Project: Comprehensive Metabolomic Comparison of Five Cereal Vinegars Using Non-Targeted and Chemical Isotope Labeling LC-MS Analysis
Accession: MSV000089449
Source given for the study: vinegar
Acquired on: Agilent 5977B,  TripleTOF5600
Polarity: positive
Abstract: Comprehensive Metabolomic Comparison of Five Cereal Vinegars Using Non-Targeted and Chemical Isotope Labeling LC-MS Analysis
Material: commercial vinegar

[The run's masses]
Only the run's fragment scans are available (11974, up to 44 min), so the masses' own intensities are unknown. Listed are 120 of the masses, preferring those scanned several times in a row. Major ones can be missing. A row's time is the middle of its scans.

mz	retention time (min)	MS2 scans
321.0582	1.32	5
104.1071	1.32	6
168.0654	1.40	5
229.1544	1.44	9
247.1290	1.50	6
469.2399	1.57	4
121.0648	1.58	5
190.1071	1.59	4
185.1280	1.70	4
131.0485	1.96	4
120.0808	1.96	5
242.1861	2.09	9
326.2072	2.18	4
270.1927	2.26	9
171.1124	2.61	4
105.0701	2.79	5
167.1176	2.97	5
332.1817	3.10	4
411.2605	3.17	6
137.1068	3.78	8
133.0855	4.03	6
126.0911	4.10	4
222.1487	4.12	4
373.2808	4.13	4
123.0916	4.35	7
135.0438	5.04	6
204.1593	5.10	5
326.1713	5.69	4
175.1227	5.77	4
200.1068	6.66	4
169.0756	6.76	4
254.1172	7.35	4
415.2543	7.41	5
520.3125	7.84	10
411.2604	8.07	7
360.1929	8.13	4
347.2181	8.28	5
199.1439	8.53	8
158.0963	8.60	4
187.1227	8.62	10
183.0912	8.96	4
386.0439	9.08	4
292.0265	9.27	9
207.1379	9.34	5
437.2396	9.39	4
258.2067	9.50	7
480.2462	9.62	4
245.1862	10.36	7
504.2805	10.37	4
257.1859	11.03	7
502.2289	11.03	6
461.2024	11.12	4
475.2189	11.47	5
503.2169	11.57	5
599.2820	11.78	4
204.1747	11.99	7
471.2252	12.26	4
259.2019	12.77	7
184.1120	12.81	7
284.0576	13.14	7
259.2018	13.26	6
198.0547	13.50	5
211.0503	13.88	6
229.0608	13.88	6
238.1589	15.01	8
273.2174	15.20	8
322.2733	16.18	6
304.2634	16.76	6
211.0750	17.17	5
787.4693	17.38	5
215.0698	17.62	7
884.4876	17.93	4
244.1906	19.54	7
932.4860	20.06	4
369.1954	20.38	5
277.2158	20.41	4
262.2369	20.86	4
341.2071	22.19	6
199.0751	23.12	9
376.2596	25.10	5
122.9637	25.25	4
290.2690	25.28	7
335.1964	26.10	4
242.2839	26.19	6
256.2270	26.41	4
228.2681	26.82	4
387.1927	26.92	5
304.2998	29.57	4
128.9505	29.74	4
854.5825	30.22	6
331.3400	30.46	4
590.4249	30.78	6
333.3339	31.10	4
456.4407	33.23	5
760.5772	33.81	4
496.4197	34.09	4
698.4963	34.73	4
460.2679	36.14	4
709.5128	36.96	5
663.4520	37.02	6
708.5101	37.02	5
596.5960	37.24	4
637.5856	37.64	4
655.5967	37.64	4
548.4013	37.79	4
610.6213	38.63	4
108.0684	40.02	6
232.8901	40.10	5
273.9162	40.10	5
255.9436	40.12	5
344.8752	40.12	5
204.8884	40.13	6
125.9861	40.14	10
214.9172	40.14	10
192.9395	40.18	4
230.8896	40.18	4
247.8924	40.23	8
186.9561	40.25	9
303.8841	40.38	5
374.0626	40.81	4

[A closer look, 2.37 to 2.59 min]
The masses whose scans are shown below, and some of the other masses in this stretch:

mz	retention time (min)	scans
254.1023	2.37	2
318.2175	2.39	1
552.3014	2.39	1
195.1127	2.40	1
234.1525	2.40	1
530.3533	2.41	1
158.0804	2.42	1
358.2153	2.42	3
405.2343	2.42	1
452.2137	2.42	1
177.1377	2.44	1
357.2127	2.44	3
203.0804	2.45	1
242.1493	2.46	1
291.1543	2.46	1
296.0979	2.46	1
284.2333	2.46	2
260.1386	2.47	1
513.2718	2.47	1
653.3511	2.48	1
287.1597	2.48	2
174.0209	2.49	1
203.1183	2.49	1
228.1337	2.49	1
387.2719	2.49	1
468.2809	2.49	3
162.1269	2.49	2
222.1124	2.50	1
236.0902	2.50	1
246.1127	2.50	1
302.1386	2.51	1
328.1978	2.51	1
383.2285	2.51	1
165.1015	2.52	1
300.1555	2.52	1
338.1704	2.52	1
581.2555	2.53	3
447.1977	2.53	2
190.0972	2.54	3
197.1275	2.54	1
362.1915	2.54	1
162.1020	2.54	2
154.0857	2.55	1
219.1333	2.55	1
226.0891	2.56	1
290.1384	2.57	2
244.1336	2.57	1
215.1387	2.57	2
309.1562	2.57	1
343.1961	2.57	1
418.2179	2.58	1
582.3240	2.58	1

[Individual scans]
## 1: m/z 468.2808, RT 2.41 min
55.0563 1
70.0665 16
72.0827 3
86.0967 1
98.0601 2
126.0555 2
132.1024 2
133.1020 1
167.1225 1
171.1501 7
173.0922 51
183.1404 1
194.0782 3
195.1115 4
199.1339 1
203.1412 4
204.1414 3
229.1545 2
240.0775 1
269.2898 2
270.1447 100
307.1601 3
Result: Likely formula C22H37N5O6 ([M+H]+, ion C22H38N5O6+). (p = 0.98). Likely class: Polypeptides.
Ranked candidates for C22H37N5O6 [M+H]+: 0.20 CC(C)C(N)C(=O)NC(C(=O)N1CCCC1C(=O)N1CCCC1C(=O)NCC(=O)O)C(C)C (in silico) | 0.80 other
Fragment ions: 171.1501: C9H19N2O+ | 173.0922: C7H13N2O3+ | 270.1447: C12H20N3O4+

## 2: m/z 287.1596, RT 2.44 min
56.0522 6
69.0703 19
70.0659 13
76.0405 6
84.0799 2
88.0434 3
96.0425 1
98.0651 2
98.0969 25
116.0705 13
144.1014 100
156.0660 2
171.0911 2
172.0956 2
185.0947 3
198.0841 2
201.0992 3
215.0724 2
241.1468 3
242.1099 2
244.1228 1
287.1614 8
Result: Likely formula C13H22N2O5 ([M+H]+, ion C13H23N2O5+). (p = 0.97).
Ranked candidates for C13H22N2O5 [M+H]+: 0.12 CCC(C)C(NCC(=O)O)C(=O)N1CCCC1C(=O)O (in silico) | 0.88 other
Fragment ions: 69.0703: C5H9+ | 70.0659: C4H8N+ | 76.0405: C2H6NO2+ | 98.0969: C6H12N+ | 116.0705: C5H10NO2+ | 144.1014: C7H14NO2+ | 287.1614: precursor

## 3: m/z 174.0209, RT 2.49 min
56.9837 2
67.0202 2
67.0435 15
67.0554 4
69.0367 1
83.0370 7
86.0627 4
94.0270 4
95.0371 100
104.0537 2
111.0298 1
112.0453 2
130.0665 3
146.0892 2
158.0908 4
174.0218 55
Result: Tentative formulas, best first: C6H8NO3S+ 0.23.

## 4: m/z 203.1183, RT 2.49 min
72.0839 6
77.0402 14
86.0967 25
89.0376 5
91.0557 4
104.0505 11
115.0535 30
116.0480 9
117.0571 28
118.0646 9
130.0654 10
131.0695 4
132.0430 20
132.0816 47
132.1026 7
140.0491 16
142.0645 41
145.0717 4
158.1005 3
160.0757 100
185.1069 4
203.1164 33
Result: Tentatively 2'-methylspiro[1H-indole-3,3'-pyrrolidine]-2-one, CC1NCCC12C(=O)Nc1ccccc12 or a related isomer (C12H14N2O, [M+H]+). (p = 0.51).
Ranked candidates for C12H14N2O [M+H]+: 0.26 2'-methylspiro[1H-indole-3,3'-pyrrolidine]-2-one, CC1NCCC12C(=O)Nc1ccccc12 | 0.74 other
Fragment ions: 89.0376: C7H5+ | 104.0505: C7H6N+ (C5H9NO lost) | 115.0535: C9H7+ (C3H8N2O lost) | 117.0571: C8H7N+• | 118.0646: C8H8N+ (C4H7NO lost) | 130.0654: C9H8N+ (C3H7NO lost) | 132.0816: C9H10N+ (C3H5NO lost) | 140.0491: C10H6N+ | 142.0645: C10H8N+ (C2H7NO lost) | 160.0757: C10H10NO+ (C2H5N lost) | 185.1069: C12H13N2+ (H2O lost) | 203.1164: precursor

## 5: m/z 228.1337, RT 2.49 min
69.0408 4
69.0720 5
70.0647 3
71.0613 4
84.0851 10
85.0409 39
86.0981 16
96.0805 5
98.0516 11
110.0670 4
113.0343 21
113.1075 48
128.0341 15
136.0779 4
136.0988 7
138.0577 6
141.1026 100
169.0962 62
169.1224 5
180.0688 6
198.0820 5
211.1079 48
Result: Likely formula C10H17N3O3 ([M+H]+, ion C10H18N3O3+). (p = 0.86).
Ranked candidates for C10H17N3O3 [M+H]+: 0.39 Cordycedipeptide A, CCC(C)C1NC(=O)C(CC(N)=O)NC1=O | 0.20 CC(C)CC1NC(=O)C(CC(N)=O)NC1=O | 0.41 other
Fragment ions: 96.0805: C6H10N+ | 113.0343: C4H5N2O2+ | 113.1075: C6H13N2+ | 128.0341: C5H6NO3+ | 141.1026: C7H13N2O+ (C3H5NO2 lost) | 169.0962: C8H13N2O2+ (C2H5NO lost) | 211.1079: C10H15N2O3+ (NH3 lost)

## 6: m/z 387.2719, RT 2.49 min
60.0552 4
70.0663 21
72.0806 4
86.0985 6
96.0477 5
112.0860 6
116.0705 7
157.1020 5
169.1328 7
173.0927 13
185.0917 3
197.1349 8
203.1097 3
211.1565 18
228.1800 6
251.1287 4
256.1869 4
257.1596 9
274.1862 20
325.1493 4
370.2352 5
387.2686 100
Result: Low-mass fragments fit 157.1020 C12H13+, 116.0705 C5H10NO2+, 72.0806 C4H10N+, 70.0663 C4H8N+. Commonly read as 70.0663 (proline immonium), though other structures fit.

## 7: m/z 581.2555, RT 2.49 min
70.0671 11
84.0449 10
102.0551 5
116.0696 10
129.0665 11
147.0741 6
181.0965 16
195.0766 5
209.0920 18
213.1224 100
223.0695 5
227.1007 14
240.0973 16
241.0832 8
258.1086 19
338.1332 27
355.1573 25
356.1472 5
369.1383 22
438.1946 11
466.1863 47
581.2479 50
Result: Low-mass fragments fit 116.0696 C5H10NO2+, 84.0449 C4H6NO+.

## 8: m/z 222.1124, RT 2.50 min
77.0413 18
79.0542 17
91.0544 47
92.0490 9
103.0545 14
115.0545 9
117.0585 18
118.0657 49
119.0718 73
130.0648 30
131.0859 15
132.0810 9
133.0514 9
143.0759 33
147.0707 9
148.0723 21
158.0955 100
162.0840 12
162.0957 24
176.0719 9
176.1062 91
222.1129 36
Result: The ion is C12H16NO3+.

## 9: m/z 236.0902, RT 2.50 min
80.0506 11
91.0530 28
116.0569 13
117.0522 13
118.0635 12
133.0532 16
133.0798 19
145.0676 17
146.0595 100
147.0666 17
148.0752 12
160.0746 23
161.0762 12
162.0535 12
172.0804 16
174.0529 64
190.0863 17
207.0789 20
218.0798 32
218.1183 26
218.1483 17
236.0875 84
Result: Neutral losses: H2O to 218.0798, CH2O2 to 190.0863. Low-mass fragments fit 80.0506 C5H6N+.

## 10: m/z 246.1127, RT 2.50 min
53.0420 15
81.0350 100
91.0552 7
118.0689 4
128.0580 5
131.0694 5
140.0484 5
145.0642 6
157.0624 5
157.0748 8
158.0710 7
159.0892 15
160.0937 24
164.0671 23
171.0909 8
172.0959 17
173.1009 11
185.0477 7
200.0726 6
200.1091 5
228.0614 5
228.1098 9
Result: Low-mass fragments fit 91.0552 C7H7+.

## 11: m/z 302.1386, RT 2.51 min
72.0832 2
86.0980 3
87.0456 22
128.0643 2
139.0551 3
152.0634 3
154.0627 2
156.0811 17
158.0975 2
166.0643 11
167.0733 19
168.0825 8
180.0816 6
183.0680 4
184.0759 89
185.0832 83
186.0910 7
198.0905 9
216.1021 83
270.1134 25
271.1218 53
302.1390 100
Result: Formula C17H19NO4 ([M+H]+), rings plus double bonds: 9. No structure assigned.
Fragment ions: 156.0811: C11H10N+ | 166.0643: C12H8N+ | 167.0733: C12H9N+• | 180.0816: C13H10N+ | 184.0759: C12H10NO+ | 185.0832: C12H11NO+• | 186.0910: C12H12NO+ | 198.0905: C13H12NO+ | 216.1021: C13H14NO2+ (C4H6O2 lost) | 270.1134: C16H16NO3+ (CH4O lost) | 271.1218: C16H17NO3+• | 302.1390: precursor

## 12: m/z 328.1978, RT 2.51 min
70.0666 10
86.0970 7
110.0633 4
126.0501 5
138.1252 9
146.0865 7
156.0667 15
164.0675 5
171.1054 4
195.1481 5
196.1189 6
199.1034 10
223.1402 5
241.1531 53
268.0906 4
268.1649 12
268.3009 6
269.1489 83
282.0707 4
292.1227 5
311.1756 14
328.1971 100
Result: Tentative composition C14H26N5O4+. This spectrum alone may not be enough to confirm it. (p = 0.73).
Ranked candidates for C14H25N5O4 [M+H]+: 0.14 NCCCCC(NC(=O)C1CCCN1C=O)C(=O)NCC(N)=O (in silico) | 0.86 other
Fragment ions: 86.0970: C5H12N+ | 156.0667: C7H10NO3+ | 164.0675: C4H10N3O4+ | 196.1189: C8H14N5O+ | 223.1402: C7H19N4O4+ | 241.1531: C10H19N5O2+• | 268.1649: C13H22N3O3+ (CH4N2O lost) | 269.1489: C13H21N2O4+ (CH5N3 lost) | 328.1971: precursor

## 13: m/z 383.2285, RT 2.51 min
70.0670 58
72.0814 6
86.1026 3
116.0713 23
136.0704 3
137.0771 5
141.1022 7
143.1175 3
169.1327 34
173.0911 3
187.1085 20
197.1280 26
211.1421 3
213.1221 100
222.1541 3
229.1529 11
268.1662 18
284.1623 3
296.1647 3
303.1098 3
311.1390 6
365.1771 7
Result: Likely formula C18H30N4O5 ([M+H]+, ion C18H31N4O5+).

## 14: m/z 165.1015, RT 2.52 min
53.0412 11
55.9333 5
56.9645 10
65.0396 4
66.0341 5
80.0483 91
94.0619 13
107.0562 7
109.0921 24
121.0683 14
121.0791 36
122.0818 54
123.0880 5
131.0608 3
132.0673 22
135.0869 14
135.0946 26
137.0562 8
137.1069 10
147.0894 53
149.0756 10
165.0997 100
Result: Neutral losses: CO to 137.1069. Low-mass fragments fit 122.0818 C4H12NO3+, 66.0341 C4H4N+.

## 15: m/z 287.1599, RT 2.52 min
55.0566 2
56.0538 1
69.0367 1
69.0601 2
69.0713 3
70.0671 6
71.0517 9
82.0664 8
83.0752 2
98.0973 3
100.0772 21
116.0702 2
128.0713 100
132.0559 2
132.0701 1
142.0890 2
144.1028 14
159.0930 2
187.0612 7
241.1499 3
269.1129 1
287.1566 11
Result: Likely formula C13H22N2O5 ([M+H]+, ion C13H23N2O5+). (p = 0.91). Likely class: Carboxylic acids and derivatives. A better scan would help confirm this.
Ranked candidates for C13H22N2O5 [M+H]+: 0.11 CCC(C)C(NCC(=O)O)C(=O)N1CCCC1C(=O)O (in silico) | 0.89 other
Fragment ions: 82.0664: C5H8N+ | 128.0713: C6H10NO2+ | 144.1028: C7H14NO2+ | 187.0612: C8H11O5+

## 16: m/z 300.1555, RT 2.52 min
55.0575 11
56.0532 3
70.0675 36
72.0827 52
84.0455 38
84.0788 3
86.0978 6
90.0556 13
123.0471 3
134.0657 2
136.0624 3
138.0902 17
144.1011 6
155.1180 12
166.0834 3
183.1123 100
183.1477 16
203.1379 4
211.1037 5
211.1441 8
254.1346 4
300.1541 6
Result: Tentative composition C13H22N3O5+. This ion alone may not settle the call. (p = 0.83).
Fragment ions: 84.0455: C4H6NO+ | 90.0556: C3H8NO2+ | 144.1011: C7H14NO2+ | 155.1180: C8H15N2O+ | 183.1123: C9H15N2O2+ | 203.1379: C9H19N2O3+ (C4H3NO2 lost) | 211.1441: C11H19N2O2+ (C2H3NO3 lost) | 300.1541: precursor

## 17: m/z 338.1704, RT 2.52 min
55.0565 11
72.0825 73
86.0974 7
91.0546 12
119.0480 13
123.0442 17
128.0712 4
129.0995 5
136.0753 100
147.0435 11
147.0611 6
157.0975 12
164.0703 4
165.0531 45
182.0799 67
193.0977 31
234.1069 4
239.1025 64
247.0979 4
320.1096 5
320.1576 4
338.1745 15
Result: Tentatively Val-Gly-Tyr, CC(C)C(N)C(=O)NCC(=O)NC(Cc1ccc(O)cc1)C(=O)O or a related isomer (C16H23N3O5, [M+H]+). (p = 0.63).
Fragment ions: 86.0974: C5H12N+ | 91.0546: C7H7+ | 119.0480: C6H5N3+• | 123.0442: C7H7O2+ | 128.0712: C6H10NO2+ | 136.0753: C8H10NO+ | 147.0435: C9H7O2+ | 157.0975: C7H13N2O2+ | 164.0703: C9H10NO2+ | 165.0531: C7H7N3O2+• | 193.0977: C10H13N2O2+ | 239.1025: C11H15N2O4+ (C5H9NO lost) | 247.0979: C14H15O4+ (C2H9N3O lost) | 338.1745: precursor

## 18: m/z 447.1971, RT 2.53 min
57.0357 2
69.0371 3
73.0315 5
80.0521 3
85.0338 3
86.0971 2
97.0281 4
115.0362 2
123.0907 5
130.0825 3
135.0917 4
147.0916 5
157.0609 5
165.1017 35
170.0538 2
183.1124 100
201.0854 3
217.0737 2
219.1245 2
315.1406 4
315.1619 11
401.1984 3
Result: Tentative composition C19H31N2O10+. (p = 0.55).
Fragment ions: 97.0281: C5H5O2+ | 135.0917: C8H11N2+ | 147.0916: C9H11N2+ | 157.0609: C6H9N2O3+ | 165.1017: C9H13N2O+ | 183.1124: C9H15N2O2+

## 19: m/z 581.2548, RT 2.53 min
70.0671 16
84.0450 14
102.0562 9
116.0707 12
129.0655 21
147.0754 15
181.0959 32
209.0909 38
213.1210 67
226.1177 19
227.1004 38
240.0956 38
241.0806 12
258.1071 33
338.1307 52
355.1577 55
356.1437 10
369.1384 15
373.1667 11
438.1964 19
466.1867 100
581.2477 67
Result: Low-mass fragments fit 129.0655 C5H9N2O2+, 116.0707 C5H10NO2+, 102.0562 C4H8NO2+, 84.0450 C4H6NO+.

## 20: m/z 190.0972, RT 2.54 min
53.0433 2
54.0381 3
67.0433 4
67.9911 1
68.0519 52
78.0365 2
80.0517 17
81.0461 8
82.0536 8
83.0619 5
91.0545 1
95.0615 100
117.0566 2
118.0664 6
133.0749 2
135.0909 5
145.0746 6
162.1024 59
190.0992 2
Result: Likely formula C10H11N3O ([M+H]+, ion C10H12N3O+). (p = 0.99).
Ranked candidates for C10H11N3O [M+H]+: 0.06 O=Cc1ccn(CCc2cnc[nH]2)c1 (in silico) | 0.05 O=Cc1cccn1CCc1cnc[nH]1 (in silico) | 0.89 other
Fragment ions: 95.0615: C5H7N2+ (C5H5NO lost) | 118.0664: C8H8N+ (C2H4N2O lost) | 135.0909: C8H11N2+ (C2HNO lost) | 162.1024: C9H12N3+ (CO lost) | 190.0992: precursor

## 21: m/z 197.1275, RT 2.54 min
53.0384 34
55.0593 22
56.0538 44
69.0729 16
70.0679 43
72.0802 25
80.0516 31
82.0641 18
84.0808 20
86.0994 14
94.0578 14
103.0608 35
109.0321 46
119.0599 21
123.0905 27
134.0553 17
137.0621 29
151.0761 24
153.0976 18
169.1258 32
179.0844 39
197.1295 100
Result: Tentative composition C10H17N2O2+. This ion alone may not settle the call. Some main peaks are unassigned, so the spectrum may be mixed.

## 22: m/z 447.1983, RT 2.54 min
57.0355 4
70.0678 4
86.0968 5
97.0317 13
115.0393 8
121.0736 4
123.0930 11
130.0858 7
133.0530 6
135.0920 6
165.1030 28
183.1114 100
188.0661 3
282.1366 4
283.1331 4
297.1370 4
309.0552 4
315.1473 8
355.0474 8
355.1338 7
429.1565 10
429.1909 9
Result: Neutral losses: C12H20O10 to 123.0930. Low-mass fragments fit 115.0393 C5H7O3+.

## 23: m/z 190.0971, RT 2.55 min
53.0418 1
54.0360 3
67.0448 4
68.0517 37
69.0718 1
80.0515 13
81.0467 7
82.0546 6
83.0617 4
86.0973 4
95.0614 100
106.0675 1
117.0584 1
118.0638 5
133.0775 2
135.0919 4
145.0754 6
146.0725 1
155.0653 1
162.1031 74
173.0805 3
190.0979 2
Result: Tentative composition C10H12N3O+. This spectrum alone may not be enough to confirm it. (p = 0.75).
Fragment ions: 95.0614: C5H7N2+ (C5H5NO lost) | 145.0754: C9H9N2+ (CH3NO lost) | 162.1031: C9H12N3+ (CO lost) | 190.0979: precursor

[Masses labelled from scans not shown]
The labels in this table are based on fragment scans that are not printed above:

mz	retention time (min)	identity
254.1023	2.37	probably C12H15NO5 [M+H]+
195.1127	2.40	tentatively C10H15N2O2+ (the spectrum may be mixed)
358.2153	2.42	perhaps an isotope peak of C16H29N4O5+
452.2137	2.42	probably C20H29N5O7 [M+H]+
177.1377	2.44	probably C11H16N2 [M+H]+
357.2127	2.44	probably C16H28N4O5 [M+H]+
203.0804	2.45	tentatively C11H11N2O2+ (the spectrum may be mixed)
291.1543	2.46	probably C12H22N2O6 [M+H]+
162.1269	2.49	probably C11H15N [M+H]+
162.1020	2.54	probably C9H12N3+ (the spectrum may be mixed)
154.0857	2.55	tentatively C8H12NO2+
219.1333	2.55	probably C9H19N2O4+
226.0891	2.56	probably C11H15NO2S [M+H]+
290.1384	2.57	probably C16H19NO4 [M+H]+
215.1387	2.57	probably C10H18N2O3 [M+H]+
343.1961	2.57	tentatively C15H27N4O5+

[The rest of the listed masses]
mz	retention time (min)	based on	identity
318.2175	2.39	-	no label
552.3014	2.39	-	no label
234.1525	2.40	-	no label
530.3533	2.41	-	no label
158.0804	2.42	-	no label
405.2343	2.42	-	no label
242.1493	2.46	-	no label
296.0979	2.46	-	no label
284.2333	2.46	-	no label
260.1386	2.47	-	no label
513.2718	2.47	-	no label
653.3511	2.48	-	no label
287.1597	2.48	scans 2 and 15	probably C13H22N2O5 [M+H]+
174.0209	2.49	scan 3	no label
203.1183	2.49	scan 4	tentatively 2'-methylspiro[1H-indole-3,3'-pyrrolidine]-2-one or an isomer, C12H14N2O [M+H]+
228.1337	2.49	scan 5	probably C10H17N3O3 [M+H]+
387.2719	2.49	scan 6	no label
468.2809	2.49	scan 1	probably C22H37N5O6 [M+H]+
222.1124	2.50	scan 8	probably C12H16NO3+
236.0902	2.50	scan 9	no label
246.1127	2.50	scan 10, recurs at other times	no label (perhaps background, or a peak's tail)
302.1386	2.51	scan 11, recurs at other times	probably C17H19NO4 [M+H]+ (perhaps background, or a peak's tail)
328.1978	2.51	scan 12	tentatively C14H26N5O4+
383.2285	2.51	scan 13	probably C18H30N4O5 [M+H]+
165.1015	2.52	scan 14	no label
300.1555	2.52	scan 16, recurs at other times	tentatively C13H22N3O5+ (perhaps background, or a peak's tail)
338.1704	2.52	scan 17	tentatively Val-Gly-Tyr or an isomer, C16H23N3O5 [M+H]+
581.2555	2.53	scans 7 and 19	no label
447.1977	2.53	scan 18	tentatively C19H31N2O10+
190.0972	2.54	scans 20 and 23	probably C10H11N3O [M+H]+
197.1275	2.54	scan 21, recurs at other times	tentatively C10H17N2O2+ (the spectrum may be mixed) (perhaps background, or a peak's tail)
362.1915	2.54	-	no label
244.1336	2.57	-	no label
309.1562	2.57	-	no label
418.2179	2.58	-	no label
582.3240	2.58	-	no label